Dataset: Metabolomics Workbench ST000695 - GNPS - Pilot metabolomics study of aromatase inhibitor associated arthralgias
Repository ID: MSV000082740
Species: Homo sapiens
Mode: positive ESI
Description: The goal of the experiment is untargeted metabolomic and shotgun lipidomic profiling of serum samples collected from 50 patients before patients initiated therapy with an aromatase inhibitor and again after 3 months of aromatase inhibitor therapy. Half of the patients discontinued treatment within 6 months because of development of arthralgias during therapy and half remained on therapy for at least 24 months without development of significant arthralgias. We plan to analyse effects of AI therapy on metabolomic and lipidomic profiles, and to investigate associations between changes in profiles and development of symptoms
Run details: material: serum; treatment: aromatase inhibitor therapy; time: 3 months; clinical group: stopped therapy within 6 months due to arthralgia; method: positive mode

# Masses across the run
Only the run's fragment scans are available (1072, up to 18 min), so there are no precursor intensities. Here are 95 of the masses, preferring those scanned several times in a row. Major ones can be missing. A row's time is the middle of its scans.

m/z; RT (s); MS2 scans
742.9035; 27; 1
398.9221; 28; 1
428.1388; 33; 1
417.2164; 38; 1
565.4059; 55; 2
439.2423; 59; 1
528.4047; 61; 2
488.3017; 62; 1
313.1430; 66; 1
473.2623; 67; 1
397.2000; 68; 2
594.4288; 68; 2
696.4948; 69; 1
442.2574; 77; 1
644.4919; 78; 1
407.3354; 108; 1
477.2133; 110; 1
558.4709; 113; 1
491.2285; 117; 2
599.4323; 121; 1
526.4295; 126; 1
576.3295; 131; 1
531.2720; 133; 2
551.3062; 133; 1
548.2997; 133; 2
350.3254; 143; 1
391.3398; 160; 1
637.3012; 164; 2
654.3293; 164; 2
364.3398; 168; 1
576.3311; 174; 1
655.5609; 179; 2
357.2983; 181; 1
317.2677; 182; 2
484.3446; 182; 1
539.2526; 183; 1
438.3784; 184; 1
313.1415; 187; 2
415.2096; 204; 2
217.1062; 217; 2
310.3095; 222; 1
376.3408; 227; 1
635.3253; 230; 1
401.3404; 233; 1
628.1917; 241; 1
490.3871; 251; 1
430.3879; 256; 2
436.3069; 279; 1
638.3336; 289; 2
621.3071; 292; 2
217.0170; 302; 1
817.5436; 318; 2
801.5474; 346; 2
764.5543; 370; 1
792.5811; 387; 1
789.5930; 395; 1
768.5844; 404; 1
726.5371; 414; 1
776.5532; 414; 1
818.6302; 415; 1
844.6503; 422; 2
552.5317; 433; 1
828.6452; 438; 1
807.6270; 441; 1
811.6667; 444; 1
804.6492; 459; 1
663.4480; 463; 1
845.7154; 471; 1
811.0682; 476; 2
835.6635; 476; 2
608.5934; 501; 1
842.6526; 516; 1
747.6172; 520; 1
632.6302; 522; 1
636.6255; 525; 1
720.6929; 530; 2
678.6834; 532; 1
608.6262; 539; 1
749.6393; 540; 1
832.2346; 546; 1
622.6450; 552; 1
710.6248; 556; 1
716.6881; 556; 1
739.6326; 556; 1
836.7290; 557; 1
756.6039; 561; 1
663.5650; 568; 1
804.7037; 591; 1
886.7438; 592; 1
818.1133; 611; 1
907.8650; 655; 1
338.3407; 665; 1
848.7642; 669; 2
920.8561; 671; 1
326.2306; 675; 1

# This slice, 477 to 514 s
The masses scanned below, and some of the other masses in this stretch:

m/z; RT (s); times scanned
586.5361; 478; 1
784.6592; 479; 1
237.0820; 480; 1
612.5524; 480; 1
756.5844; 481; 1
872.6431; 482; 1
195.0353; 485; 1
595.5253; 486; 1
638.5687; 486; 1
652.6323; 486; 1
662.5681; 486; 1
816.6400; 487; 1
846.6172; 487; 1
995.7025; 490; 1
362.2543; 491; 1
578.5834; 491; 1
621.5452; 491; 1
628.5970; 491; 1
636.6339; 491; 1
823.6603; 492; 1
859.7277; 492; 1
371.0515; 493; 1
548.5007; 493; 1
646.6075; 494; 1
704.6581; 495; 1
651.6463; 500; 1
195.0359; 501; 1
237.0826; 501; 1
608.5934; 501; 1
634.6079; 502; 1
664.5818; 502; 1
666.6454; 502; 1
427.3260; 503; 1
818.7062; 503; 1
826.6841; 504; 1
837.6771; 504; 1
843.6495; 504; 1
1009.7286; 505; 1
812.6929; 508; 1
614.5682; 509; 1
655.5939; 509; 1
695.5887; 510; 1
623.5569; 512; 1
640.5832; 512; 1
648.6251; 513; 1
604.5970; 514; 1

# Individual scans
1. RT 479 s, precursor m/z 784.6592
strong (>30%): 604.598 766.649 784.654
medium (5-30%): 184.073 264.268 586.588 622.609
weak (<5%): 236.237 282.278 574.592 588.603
Composition C46H90NO8+; not identified further.

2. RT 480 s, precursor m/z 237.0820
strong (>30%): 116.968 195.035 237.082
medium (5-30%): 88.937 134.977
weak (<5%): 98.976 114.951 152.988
Likely inorganic or metal-containing ion.

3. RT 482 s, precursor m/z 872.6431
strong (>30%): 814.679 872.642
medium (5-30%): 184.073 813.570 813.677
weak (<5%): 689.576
Best ion formula, uncertain: C50H92NNaO7P+. Some main peaks are unassigned, so the spectrum may be mixed.

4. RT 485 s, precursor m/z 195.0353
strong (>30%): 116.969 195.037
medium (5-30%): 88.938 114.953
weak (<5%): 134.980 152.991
Likely inorganic or metal-containing ion.

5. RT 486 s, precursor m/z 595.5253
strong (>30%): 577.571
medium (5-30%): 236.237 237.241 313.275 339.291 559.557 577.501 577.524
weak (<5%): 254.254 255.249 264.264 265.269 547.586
Best ion formula, uncertain: C37H71O5+. Some main peaks are unassigned, so the spectrum may be mixed.

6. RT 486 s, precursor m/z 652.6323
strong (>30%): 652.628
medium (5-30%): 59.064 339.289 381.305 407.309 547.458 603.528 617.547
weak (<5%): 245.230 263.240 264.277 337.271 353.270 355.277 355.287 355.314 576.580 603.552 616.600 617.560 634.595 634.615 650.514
Likely inorganic or metal-containing ion. A better scan would help confirm this.

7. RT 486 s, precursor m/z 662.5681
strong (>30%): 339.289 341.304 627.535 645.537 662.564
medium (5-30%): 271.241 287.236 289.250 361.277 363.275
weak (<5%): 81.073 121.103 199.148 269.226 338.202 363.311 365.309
Level 3: DG 38:4 | C41H72O5 | [M+NH4]+.
Assigned peaks:
  m/z 627.535 C41H71O4+ (loss of H2O + NH3)
  m/z 361.277 C26H35N+•
  m/z 341.304 C21H41O3+
  m/z 339.289 C21H39O3+
  m/z 287.236 C20H31O+
  m/z 271.241 C20H31+

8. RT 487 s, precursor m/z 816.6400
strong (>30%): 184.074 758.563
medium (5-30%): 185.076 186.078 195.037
[M+H]+ of PC 38:1, C46H90NO8P (rule-based lipid annotation).
Assigned peaks:
  m/z 184.074 C5H15NO4P+

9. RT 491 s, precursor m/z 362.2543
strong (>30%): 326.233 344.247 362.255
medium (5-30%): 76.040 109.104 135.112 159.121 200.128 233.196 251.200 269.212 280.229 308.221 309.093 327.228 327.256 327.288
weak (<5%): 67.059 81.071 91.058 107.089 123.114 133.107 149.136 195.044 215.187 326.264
Mass differences fit H2O to 344.247. Fragments with one fitting formula: 135.112 C5H15N2O2+, 76.040 C2H6NO2+. Candidate ion formulas, none certain: C19H32N5O2+, score 0.38.

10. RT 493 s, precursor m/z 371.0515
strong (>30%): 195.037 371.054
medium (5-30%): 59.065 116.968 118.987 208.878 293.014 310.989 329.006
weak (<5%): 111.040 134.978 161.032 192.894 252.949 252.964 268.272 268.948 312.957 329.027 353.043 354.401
Likely metal adduct ion.

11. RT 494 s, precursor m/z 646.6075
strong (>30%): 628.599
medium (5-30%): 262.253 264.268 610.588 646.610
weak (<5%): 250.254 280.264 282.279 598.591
Composition C42H80NO3+; not identified further.

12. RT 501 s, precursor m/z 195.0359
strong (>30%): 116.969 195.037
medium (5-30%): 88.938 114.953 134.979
Likely inorganic or metal-containing ion.

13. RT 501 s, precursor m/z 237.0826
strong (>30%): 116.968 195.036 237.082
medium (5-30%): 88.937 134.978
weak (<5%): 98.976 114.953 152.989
Likely inorganic or metal-containing ion.

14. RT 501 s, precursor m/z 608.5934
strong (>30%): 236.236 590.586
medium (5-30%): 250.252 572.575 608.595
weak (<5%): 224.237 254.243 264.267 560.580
Tentatively the lipid Cer 39:1;O2 (C39H77NO3, [M+H]+).
Assigned peaks:
  m/z 608.595 precursor
  m/z 590.586 C39H76NO2+ (loss of H2O)
  m/z 572.575 C39H74NO+ (loss of 2 H2O)
  m/z 250.252 C17H32N+

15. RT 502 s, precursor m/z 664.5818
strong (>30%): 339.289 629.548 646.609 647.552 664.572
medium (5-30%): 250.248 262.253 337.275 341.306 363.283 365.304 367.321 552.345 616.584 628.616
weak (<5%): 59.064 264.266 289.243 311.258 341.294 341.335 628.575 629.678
Composition C41H78NO5+; not identified further. Likely class: Glycerolipids.
Assigned peaks:
  m/z 629.548 C41H73O4+ (loss of H2O + NH3)
  m/z 367.321 C23H43O3+
  m/z 365.304 C23H41O3+
  m/z 341.306 C21H41O3+
  m/z 339.289 C21H39O3+
  m/z 337.275 C21H37O3+
  m/z 262.253 C18H32N+

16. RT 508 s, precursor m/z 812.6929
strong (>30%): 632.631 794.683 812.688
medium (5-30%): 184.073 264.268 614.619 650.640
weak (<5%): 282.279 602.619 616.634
Composition C48H94NO8+; not identified further.

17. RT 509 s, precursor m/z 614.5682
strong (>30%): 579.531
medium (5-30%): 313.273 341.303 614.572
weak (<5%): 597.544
Composition C37H76NO5+; not identified further. A better scan would help confirm this.

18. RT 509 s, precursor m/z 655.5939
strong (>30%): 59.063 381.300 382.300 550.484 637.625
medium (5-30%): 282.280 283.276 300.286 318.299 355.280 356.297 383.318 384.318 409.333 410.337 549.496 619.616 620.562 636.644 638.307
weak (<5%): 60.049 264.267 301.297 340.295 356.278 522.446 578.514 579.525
Best ion formula, uncertain: C39H79N2O5+. This ion alone may not settle the call.

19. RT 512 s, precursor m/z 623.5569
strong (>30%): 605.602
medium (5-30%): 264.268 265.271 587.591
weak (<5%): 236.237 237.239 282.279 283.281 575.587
Best ion formula, uncertain: C39H75O5+. Some main peaks are unassigned, so the spectrum may be mixed.

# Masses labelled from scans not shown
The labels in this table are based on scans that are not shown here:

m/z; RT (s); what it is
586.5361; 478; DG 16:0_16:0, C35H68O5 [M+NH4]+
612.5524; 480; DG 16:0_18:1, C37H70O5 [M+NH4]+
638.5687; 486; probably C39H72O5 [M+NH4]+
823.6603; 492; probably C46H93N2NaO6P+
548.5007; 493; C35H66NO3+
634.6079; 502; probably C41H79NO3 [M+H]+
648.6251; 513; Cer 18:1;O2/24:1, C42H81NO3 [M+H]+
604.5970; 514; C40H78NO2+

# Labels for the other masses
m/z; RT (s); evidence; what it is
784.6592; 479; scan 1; probably C46H90NO8+
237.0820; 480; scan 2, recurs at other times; probably an inorganic or metal-containing ion (perhaps background, or a peak's tail)
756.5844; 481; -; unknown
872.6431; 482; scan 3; tentatively C50H92NNaO7P+ (the spectrum may be mixed)
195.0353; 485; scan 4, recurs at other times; probably an inorganic or metal-containing ion (perhaps background, or a peak's tail)
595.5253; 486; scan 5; tentatively C37H71O5+ (the spectrum may be mixed)
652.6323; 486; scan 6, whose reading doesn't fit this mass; unknown
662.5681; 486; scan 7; DG 38:4, C41H72O5 [M+NH4]+
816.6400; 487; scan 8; PC 38:1, C46H90NO8P [M+H]+
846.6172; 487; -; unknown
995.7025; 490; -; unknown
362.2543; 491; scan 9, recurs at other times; unknown (perhaps background, or a peak's tail)
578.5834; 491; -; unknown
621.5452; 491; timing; probably [M+H]+ of the molecule that gives 638.5687 (C39H72O5)
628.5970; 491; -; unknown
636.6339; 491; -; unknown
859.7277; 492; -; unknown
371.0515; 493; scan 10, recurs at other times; probably a metal adduct ion (perhaps background, or a peak's tail)
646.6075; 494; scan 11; probably C42H80NO3+
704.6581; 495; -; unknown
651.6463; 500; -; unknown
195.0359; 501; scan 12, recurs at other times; probably an inorganic or metal-containing ion (perhaps background, or a peak's tail)
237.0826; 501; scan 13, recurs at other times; probably an inorganic or metal-containing ion (perhaps background, or a peak's tail)
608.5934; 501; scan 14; tentatively Cer 39:1;O2, C39H77NO3 [M+H]+
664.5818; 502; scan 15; C41H78NO5+
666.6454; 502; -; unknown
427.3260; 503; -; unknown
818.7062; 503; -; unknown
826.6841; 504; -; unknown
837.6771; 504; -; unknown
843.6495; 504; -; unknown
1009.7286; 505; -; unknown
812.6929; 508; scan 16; probably C48H94NO8+
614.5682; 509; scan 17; probably C37H76NO5+
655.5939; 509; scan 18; tentatively C39H79N2O5+
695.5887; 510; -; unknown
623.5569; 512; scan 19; tentatively C39H75O5+ (the spectrum may be mixed)
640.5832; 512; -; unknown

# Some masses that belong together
- At 486 s, 2 masses probably come from one molecule, C39H72O5: 638.5687 [M+NH4]+ and 621.5452 [M+H]+.